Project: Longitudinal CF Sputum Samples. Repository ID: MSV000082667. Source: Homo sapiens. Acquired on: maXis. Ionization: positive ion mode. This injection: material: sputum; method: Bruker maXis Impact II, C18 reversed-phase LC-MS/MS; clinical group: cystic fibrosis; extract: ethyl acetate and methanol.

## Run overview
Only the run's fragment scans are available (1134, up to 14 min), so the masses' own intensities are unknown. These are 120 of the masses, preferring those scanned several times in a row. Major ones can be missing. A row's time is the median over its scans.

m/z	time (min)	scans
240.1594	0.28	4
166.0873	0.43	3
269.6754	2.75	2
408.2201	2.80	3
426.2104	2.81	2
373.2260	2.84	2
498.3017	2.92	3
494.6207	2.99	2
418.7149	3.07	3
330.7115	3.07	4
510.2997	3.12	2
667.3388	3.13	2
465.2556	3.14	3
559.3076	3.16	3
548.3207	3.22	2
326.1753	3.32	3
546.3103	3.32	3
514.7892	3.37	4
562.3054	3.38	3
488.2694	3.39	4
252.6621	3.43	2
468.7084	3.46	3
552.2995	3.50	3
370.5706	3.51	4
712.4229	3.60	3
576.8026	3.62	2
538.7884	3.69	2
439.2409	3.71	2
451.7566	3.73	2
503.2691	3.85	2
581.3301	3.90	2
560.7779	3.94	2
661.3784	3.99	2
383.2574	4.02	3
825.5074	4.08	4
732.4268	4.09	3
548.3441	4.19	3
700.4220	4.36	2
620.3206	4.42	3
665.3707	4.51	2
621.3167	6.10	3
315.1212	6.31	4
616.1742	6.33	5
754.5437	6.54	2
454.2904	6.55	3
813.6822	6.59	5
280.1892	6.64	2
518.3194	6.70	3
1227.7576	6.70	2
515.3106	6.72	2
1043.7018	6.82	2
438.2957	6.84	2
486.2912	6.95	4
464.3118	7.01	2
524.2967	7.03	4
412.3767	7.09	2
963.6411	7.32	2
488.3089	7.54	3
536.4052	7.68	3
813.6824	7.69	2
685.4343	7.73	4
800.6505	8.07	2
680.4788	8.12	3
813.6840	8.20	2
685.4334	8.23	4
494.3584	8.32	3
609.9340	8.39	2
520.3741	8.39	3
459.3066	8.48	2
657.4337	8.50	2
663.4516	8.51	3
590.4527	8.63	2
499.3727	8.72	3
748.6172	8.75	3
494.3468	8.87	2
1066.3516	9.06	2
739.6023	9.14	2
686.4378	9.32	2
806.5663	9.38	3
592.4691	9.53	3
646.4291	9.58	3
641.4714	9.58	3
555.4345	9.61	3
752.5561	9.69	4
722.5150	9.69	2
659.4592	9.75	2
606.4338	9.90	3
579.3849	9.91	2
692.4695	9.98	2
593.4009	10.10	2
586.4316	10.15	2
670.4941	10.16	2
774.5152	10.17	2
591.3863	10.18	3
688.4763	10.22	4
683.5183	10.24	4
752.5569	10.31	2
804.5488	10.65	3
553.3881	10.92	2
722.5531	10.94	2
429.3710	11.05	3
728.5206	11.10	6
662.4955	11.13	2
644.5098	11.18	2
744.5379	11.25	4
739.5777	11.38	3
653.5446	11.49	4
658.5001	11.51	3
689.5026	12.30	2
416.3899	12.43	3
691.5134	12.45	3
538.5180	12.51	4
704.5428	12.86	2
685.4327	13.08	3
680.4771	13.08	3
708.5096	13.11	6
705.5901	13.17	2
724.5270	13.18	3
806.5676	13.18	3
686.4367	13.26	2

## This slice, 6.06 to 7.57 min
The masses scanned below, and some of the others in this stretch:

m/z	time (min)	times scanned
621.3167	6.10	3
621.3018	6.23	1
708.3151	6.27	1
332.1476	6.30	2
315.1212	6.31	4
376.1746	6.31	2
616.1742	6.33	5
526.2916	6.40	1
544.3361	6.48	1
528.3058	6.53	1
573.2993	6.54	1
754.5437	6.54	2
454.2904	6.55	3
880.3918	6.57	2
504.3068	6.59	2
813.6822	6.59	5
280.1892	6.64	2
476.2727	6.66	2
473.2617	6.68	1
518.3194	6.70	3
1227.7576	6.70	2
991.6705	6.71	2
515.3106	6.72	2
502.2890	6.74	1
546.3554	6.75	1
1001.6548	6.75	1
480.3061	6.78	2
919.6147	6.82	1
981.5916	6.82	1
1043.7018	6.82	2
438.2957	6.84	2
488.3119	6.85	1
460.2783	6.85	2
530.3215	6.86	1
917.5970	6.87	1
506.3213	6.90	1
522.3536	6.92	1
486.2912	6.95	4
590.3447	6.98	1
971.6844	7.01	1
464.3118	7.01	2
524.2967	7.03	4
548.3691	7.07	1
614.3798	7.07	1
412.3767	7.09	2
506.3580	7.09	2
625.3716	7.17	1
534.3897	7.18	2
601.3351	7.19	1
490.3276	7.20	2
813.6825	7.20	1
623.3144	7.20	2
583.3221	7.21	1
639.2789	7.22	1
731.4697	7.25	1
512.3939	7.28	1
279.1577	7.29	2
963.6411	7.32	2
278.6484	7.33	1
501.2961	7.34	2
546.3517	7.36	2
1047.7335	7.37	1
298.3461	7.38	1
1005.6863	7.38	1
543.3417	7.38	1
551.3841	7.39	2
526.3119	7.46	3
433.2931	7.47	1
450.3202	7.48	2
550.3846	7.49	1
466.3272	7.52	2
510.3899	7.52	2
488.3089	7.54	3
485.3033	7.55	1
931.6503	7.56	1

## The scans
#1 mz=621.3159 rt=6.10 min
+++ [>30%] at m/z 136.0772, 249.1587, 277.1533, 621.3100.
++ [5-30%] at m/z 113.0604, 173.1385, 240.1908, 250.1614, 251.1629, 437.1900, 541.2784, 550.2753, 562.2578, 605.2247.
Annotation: By mass alone: 113.0604 C6H9O2+. No formula scored well. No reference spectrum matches.

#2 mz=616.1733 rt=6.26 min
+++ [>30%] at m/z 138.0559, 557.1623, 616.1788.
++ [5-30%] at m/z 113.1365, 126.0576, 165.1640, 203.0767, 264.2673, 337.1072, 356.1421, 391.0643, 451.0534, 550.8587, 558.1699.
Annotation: By mass alone: 165.1640 C12H21+, 138.0559 C7H8NO2+. No formula scored well. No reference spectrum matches.

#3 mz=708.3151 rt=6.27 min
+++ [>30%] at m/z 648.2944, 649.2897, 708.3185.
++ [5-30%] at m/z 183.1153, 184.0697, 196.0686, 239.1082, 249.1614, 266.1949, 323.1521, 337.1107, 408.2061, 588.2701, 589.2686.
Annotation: Mass differences fit C2H4O2 to 648.2944. No formula scored well. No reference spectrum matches.

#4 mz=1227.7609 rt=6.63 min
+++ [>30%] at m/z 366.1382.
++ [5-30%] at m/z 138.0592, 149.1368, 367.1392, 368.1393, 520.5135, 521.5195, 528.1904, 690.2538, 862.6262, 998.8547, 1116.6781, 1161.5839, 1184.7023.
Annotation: Likely formula C60H110N2O23 ([M+H]+, ion C60H111N2O23+). This scan alone may not settle the call.
Peak formulas, by exact mass: 862.6262: C46H88NO13+; 366.1382: C14H24NO10+
Ranked candidates for C60H110N2O23 [M+H]+: Gb4Cer d18:1/16:0, CCCCCCCCCCCCCC=CC(O)C(COC1OC(CO)C(OC2OC(CO)C(OC3OC(CO)C(O)C(OC4OC(CO)C(O)C(O)C4NC(C)=O)C3O)C(O)C2O)C(O)C1O)NC(=O)CCCCCCCCCCCCCCC, p=0.07; GA1 d18:1/16:0, CCCCCCCCCCCCCC=CC(O)C(COC1OC(CO)C(OC2OC(CO)C(OC3OC(CO)C(O)C(OC4OC(CO)C(O)C(O)C4O)C3NC(C)=O)C(O)C2O)C(O)C1O)NC(=O)CCCCCCCCCCCCCCC, p=0.06; Gb4Cer d18:0/16:1, CCCCCCC=CCCCCCCCC(=O)NC(COC1OC(CO)C(OC2OC(CO)C(OC3OC(CO)C(O)C(OC4OC(CO)C(O)C(O)C4NC(C)=O)C3O)C(O)C2O)C(O)C1O)C(O)CCCCCCCCCCCCCCC, p=0.06; GA1 d20:0/14:1, CCCCC=CCCCCCCCC(=O)NC(COC1OC(CO)C(OC2OC(CO)C(OC3OC(CO)C(O)C(OC4OC(CO)C(O)C(O)C4O)C3NC(C)=O)C(O)C2O)C(O)C1O)C(O)CCCCCCCCCCCCCCCCC, p=0.03; not listed, p=0.78

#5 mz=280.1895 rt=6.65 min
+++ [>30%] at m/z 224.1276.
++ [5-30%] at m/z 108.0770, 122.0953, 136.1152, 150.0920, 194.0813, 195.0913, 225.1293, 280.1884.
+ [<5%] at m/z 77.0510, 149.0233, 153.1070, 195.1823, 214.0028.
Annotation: Likely formula C16H25NO3 ([M+H]+, ion C16H26NO3+). This scan alone may not settle the call.
Peak formulas, by exact mass: 280.1884: precursor; 224.1276: C12H18NO3+ (C4H8 lost); 194.0813: C10H12NO3+ (C6H14 lost); 150.0920: C9H12NO+; 149.0233: C8H5O3+; 122.0953: C8H12N+

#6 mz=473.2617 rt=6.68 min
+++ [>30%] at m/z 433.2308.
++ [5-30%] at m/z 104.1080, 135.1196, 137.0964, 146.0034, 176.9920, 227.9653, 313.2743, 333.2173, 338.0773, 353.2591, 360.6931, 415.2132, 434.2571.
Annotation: By mass alone: 137.0964 C9H13O+, 104.1080 C5H14NO+. No formula scored well. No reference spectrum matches.

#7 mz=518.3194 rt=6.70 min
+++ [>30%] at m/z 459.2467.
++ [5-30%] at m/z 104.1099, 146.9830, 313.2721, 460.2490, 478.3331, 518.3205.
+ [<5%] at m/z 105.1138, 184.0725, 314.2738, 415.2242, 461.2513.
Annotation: C24H50NO7P, [M+Na]+: LPC 16:0 or an isomer (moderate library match). Compound class: lysophosphatidylcholine.
Peak formulas, by exact mass: 518.3205: precursor; 459.2467: C21H41NaO7P+ (C3H9N lost); 313.2721: C19H37O3+; 146.9830: C4H4O4P+

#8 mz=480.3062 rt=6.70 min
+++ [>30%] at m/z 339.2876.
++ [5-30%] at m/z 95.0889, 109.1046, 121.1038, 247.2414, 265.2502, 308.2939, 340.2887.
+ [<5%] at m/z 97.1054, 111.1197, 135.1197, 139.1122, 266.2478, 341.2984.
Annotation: LPE 18:1, C23H46NO7P, [M+H]+; lysophosphatidylethanolamine by its class-specific fragments.
Peak formulas, by exact mass: 339.2876: C21H39O3+; 308.2939: C20H38NO+; 265.2502: C18H33O+; 247.2414: C18H31+

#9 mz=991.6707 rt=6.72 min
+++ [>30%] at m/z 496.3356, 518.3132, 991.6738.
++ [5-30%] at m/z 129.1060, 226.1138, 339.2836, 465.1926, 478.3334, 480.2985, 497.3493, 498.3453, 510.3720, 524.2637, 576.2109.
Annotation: Comes out with scan 7, and the two masses fit one molecule, C24H50NO7P, as [M+Na]+ there and [2M+H]+ here. The ion is then C48H101N2O14P2+.

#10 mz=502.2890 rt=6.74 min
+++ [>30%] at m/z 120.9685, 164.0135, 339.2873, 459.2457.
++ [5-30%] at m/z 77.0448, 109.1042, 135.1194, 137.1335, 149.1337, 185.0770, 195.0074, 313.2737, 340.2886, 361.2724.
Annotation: Appears at about the same time as scan 8, and together they fit one molecule, C23H46NO7P, as [M+H]+ there and [M+Na]+ here. That would make the ion C23H46NNaO7P+.
Peak formulas, by exact mass: 459.2457: C21H41NaO7P+ (C2H5N lost); 361.2724: C21H38NaO3+; 313.2737: C19H37O3+; 185.0770: C7H14NaO4+; 120.9685: C2H2O4P+

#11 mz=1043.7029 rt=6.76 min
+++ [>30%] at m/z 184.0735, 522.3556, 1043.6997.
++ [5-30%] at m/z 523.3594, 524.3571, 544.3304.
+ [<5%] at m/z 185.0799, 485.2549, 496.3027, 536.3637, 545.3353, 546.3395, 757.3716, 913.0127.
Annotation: Ion formula C52H105N2O14P2+; adduct and structure open. Much of the strong signal is not assigned to this ion.

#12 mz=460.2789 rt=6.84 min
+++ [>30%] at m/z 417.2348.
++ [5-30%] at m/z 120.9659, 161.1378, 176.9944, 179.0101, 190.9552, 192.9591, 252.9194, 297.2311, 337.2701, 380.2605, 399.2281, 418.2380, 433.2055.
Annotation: Tentatively the lipid LPE O-16:1 (C21H44NO6P, [M+Na]+).
Peak formulas, by exact mass: 417.2348: C19H39NaO6P+ (C2H5N lost); 399.2281: C19H37NaO5P+ (C2H7NO lost); 337.2701: C19H38NaO3+

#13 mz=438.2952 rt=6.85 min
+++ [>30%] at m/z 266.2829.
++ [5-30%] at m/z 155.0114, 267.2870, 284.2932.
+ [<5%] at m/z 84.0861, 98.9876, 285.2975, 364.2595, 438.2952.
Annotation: Elutes with scan 12, and together they fit one molecule, C21H44NO6P, as [M+Na]+ there and [M+H]+ here. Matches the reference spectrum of LPE O-16:1: C21H44NO6P, ion [M+H]+.
Peak formulas, by exact mass: 438.2952: precursor; 364.2595: C18H39NO4P+ (C3H6O2 lost); 284.2932: C18H38NO+; 266.2829: C18H36N+

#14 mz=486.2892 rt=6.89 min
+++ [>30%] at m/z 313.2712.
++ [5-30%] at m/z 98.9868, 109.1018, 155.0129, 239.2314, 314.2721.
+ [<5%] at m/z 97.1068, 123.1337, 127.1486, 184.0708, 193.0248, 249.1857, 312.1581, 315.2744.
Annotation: Tentatively the lipid LPE O-18:2 (C23H46NO6P, [M+Na]+). This scan alone may not settle the call.
Peak formulas, by exact mass: 313.2712: C19H37O3+; 109.1018: C8H13+

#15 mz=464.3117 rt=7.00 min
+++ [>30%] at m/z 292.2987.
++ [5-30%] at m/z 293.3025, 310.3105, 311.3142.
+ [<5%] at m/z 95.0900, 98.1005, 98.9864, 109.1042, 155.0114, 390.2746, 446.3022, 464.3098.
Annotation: Elutes with scan 14, and together they fit one molecule, C23H46NO6P, as [M+Na]+ there and [M+H]+ here. LPE O-18:2, C23H46NO6P, [M+H]+ (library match).
Peak formulas, by exact mass: 464.3098: precursor; 446.3022: C23H45NO5P+ (H2O lost); 390.2746: C20H41NO4P+ (C3H6O2 lost); 310.3105: C20H40NO+; 292.2987: C20H38N+

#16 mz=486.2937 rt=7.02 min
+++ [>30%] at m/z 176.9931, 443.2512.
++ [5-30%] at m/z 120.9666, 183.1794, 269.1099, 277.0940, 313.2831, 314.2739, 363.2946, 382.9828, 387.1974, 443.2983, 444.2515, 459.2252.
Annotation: Appears at about the same time as scan 15, and together they fit one molecule, C23H46NO6P, as [M+H]+ there and [M+Na]+ here. Tentatively the lipid LPE O-18:2 (C23H46NO6P, [M+Na]+).
Peak formulas, by exact mass: 443.2512: C21H41NaO6P+ (C2H5N lost)

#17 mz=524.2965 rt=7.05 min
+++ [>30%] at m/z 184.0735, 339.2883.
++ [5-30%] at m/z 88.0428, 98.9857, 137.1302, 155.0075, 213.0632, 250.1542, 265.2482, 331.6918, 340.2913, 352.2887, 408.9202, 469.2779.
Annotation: Probably LPS 18:1, C24H46NO9P, as [M+H]+.
Peak formulas, by exact mass: 339.2883: C21H39O3+; 250.1542: C11H25NO3P+; 184.0735: C5H15NO4P+

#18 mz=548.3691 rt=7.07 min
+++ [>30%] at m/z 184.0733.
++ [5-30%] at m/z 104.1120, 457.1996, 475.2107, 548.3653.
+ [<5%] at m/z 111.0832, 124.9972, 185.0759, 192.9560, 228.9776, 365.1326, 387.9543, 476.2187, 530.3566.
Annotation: Tentatively the lipid LPC 20:2 (C28H54NO7P, [M+H]+).
Peak formulas, by exact mass: 548.3653: precursor; 184.0733: C5H15NO4P+

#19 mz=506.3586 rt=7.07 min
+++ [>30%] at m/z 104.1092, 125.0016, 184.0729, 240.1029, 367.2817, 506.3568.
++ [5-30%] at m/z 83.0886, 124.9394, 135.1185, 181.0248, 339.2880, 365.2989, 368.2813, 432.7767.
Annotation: Tentatively the lipid LPC O-18:2 (C26H52NO6P, [M+H]+).
Peak formulas, by exact mass: 506.3568: precursor; 339.2880: C21H39O3+; 184.0729: C5H15NO4P+; 181.0248: C5H10O5P+

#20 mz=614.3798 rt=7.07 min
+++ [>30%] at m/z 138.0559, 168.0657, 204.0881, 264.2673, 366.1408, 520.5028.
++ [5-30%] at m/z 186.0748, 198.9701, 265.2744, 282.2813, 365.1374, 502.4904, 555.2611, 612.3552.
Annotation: By mass alone: 138.0559 C7H8NO2+. No formula scored well. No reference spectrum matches.

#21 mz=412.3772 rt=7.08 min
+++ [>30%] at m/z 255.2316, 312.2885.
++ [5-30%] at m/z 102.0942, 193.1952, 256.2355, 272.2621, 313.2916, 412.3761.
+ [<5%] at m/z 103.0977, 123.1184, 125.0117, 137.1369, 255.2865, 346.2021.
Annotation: Tentative composition C25H50NO3+. This scan alone may not settle the call.
Peak formulas, by exact mass: 412.3761: precursor; 312.2885: C19H38NO2+; 255.2316: C16H31O2+; 193.1952: C14H25+

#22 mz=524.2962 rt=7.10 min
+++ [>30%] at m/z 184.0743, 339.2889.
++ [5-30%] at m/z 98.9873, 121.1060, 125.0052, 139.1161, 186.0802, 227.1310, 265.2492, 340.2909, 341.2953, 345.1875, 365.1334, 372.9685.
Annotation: Likely formula C24H46NO9P ([M+H]+, ion C24H47NO9P+). Likely class: Glycerophospholipids.
Peak formulas, by exact mass: 365.1334: C15H26O8P+; 339.2889: C21H39O3+

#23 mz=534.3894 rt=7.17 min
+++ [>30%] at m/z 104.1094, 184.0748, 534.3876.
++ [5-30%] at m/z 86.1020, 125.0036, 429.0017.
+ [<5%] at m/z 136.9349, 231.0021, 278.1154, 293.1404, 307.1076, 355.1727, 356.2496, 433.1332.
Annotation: Likely formula C28H56NO6P ([M+H]+, ion C28H57NO6P+). This scan alone may not settle the call.
Peak formulas, by exact mass: 534.3876: precursor; 184.0748: C12H10NO+

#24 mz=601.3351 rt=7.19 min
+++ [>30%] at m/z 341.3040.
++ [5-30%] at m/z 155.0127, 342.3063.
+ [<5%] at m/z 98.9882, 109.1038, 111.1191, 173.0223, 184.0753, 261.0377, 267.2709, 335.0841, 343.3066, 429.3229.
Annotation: Tentatively the lipid LPI 18:0 (C27H53O12P, [M+H]+).
Peak formulas, by exact mass: 341.3040: C21H41O3+

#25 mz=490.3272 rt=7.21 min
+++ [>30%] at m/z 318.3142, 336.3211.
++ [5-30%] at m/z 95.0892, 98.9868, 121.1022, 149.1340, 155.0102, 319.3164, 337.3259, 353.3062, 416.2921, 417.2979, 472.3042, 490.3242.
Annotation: Tentatively the lipid LPE O-20:3 (C25H48NO6P, [M+H]+). This scan alone may not settle the call.
Peak formulas, by exact mass: 490.3242: precursor; 416.2921: C22H43NO4P+ (C3H6O2 lost); 353.3062: C22H41O3+; 318.3142: C22H40N+; 155.0102: C3H8O5P+

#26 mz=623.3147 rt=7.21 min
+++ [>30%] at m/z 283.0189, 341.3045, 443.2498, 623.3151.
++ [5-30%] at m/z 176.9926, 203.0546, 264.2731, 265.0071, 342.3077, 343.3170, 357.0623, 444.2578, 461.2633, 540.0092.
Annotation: Elutes with scan 24, and the two masses fit one molecule, C27H53O12P, as [M+H]+ there and [M+Na]+ here. Tentatively the lipid LPI 18:0 (C27H53O12P, [M+Na]+).
Peak formulas, by exact mass: 623.3151: precursor; 461.2633: C21H43NaO7P+; 343.3170: C21H43O3+; 341.3045: C21H41O3+; 265.0071: C6H11NaO8P+; 203.0546: C8H11O6+; 176.9926: C3H7NaO5P+

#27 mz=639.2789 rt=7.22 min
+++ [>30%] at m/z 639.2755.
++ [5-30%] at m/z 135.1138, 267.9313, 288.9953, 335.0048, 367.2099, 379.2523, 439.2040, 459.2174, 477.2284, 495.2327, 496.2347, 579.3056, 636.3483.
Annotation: Mass differences fit C6H10O5 to 477.2284, C6H12O6 to 459.2174. No formula scored well. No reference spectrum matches.

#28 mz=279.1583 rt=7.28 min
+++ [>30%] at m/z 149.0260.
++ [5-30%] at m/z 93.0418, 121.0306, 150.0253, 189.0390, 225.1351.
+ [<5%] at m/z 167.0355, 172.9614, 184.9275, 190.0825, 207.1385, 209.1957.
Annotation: Likely formula C16H22O4 ([M+H]+, ion C16H23O4+). Much of the strong signal is not assigned to this ion.

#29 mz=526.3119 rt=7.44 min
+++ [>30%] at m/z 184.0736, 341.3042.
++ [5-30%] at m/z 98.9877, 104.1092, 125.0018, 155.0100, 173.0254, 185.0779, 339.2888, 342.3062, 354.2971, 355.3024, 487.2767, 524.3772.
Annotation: Tentatively the lipid LPS 18:0 (C24H48NO9P, [M+H]+).
Peak formulas, by exact mass: 354.2971: C21H40NO3+; 341.3042: C21H41O3+; 339.2888: C21H39O3+; 184.0736: C5H15NO4P+; 155.0100: C3H8O5P+

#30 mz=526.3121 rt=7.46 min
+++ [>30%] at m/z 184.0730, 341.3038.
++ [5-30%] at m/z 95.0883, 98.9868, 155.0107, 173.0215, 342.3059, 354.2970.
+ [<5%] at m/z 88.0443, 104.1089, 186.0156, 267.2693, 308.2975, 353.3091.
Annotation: Tentatively the lipid LPS 18:0 (C24H48NO9P, [M+H]+).
Peak formulas, by exact mass: 354.2970: C21H40NO3+; 341.3038: C21H41O3+; 184.0730: C5H15NO4P+; 155.0107: C3H8O5P+

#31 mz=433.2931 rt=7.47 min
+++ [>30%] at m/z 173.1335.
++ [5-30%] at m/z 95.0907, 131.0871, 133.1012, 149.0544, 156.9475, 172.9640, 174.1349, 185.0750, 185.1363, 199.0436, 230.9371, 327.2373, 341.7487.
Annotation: Ion formula C26H41O5+; adduct and structure open. This scan alone may not settle the call.

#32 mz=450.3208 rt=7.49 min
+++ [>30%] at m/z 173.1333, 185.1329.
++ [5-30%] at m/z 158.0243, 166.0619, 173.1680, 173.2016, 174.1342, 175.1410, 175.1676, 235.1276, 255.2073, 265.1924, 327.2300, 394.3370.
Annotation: Tentative composition C26H44NO5+. This scan alone may not settle the call.
Peak formulas, by exact mass: 185.1329: C14H17+; 175.1676: C10H23O2+; 173.1333: C13H17+

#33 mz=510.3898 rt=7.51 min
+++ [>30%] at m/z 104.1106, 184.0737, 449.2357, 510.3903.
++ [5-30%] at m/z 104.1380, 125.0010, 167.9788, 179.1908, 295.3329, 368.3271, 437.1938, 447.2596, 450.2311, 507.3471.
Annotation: Tentatively the lipid LPC O-18:0 (C26H56NO6P, [M+H]+). Much of the strong signal is not assigned to this ion.

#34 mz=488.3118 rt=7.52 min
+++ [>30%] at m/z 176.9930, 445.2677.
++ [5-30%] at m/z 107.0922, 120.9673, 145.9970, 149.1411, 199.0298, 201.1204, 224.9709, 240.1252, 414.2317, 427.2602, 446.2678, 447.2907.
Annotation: Probably LPE O-18:1, C23H48NO6P, as [M+Na]+. This ion alone may not settle the call.
Peak formulas, by exact mass: 445.2677: C21H43NaO6P+ (C2H5N lost); 427.2602: C21H41NaO5P+ (C2H7NO lost); 145.9970: C2H6NNaO3P+; 120.9673: C2H2O4P+

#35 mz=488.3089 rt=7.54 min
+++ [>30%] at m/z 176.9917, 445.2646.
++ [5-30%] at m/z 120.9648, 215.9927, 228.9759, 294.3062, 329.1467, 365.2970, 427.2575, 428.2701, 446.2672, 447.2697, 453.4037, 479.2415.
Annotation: Tentatively the lipid LPE O-18:1 (C23H48NO6P, [M+Na]+).
Peak formulas, by exact mass: 445.2646: C21H43NaO6P+ (C2H5N lost); 427.2575: C21H41NaO5P+ (C2H7NO lost); 329.1467: C14H27NaO5P+; 176.9917: C3H7NaO5P+

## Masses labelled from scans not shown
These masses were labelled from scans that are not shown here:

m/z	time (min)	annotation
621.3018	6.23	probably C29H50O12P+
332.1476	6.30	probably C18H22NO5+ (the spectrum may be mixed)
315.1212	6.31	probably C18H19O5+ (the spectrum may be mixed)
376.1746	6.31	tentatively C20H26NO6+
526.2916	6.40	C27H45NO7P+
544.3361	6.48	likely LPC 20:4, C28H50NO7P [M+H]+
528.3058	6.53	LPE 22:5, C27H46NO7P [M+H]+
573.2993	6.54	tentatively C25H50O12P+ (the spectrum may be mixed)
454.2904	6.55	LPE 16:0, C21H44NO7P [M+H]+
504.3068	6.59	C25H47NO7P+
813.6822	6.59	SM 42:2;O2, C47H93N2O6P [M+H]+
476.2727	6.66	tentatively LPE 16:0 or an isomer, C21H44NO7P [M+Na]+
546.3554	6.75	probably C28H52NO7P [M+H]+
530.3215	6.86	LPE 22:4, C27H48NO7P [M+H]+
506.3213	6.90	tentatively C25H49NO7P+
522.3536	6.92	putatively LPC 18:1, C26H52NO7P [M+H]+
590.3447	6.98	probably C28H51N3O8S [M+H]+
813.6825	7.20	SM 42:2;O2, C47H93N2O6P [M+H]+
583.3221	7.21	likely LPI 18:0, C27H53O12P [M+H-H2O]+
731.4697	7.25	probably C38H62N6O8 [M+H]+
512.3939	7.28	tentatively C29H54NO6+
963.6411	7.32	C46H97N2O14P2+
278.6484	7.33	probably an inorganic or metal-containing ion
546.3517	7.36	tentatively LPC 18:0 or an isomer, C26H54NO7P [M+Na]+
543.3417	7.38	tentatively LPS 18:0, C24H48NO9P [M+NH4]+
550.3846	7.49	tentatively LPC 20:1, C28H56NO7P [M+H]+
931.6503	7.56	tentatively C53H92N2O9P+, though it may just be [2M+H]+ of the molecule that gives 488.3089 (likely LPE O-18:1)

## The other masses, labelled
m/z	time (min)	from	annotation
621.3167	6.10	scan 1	no label
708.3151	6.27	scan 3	no label
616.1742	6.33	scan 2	no label
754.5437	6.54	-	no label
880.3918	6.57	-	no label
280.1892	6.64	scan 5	probably C16H25NO3 [M+H]+
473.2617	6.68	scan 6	no label
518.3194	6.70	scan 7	tentatively LPC 16:0 or an isomer, C24H50NO7P [M+Na]+
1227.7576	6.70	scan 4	probably C60H110N2O23 [M+H]+
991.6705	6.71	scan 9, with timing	probably [2M+H]+ of the molecule that gives 518.3194 (tentatively LPC 16:0 or an isomer)
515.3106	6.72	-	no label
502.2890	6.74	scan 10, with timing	probably [M+Na]+ of the molecule that gives 480.3061 (LPE 18:1)
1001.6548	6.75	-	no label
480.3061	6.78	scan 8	LPE 18:1, C23H46NO7P [M+H]+
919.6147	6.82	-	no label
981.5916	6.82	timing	probably [2M+Na]+ of the molecule that gives 480.3061 (LPE 18:1)
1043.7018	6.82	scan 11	probably C52H105N2O14P2+ (the spectrum may be mixed)
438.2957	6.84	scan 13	putatively LPE O-16:1, C21H44NO6P [M+H]+
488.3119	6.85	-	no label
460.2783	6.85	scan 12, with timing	probably [M+Na]+ of the molecule that gives 438.2957 (putatively LPE O-16:1)
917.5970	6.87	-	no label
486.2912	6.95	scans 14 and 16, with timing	probably [M+Na]+ of the molecule that gives 464.3118 (putatively LPE O-18:2)
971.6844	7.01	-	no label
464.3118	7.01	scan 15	putatively LPE O-18:2, C23H46NO6P [M+H]+
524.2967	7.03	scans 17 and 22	likely LPS 18:1, C24H46NO9P [M+H]+
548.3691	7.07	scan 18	tentatively LPC 20:2, C28H54NO7P [M+H]+
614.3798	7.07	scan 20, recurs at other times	no label (perhaps background, or a peak's tail)
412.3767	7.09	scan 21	tentatively C25H50NO3+
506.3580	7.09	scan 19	tentatively LPC O-18:2, C26H52NO6P [M+H]+
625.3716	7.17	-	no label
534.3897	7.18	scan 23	probably C28H56NO6P [M+H]+
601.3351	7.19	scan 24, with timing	probably [M+H]+ of the molecule that gives 583.3221 (likely LPI 18:0)
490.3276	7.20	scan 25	tentatively LPE O-20:3, C25H48NO6P [M+H]+
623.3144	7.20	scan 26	tentatively LPI 18:0, C27H53O12P [M+Na]+
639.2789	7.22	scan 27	no label
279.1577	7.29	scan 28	probably C16H22O4 [M+H]+ (the spectrum may be mixed)
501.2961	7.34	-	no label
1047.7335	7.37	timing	probably [2M+H]+ of the molecule that gives 546.3517 (tentatively LPC 18:0 or an isomer)
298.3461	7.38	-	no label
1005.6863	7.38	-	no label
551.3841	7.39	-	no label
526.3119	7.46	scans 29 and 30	tentatively LPS 18:0, C24H48NO9P [M+H]+
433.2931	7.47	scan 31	probably C26H41O5+
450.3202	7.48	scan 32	tentatively C26H44NO5+
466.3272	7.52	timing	probably [M+H]+ of the molecule that gives 488.3089 (likely LPE O-18:1)
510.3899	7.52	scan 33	tentatively LPC O-18:0, C26H56NO6P [M+H]+ (the spectrum may be mixed)
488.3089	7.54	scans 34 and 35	likely LPE O-18:1, C23H48NO6P [M+Na]+
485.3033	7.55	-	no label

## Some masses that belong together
- At 6.70 min, 2 masses probably come from one molecule, tentatively LPC 16:0 or an isomer (C24H50NO7P): 518.3194 [M+Na]+ and 991.6705 [2M+H]+.
- At 6.78 min, 3 masses probably come from one molecule, LPE 18:1 (C23H46NO7P): 480.3061 [M+H]+, 502.2890 [M+Na]+ and 981.5916 [2M+Na]+.
- At 6.84 min, 2 masses probably come from one molecule, putatively LPE O-16:1 (C21H44NO6P): 438.2957 [M+H]+ and 460.2783 [M+Na]+.
- At 7.01 min, 2 masses probably come from one molecule, putatively LPE O-18:2 (C23H46NO6P): 464.3118 [M+H]+ and 486.2912 [M+Na]+.
- At 7.21 min, 2 masses probably come from one molecule, likely LPI 18:0 (C27H53O12P): 583.3221 [M+H-H2O]+ and 601.3351 [M+H]+.
- At 7.36 min, 2 masses probably come from one molecule, tentatively LPC 18:0 or an isomer (C26H54NO7P): 546.3517 [M+Na]+ and 1047.7335 [2M+H]+.
- At 7.54 min, 2 masses probably come from one molecule, likely LPE O-18:1 (C23H48NO6P): 488.3089 [M+Na]+ and 466.3272 [M+H]+.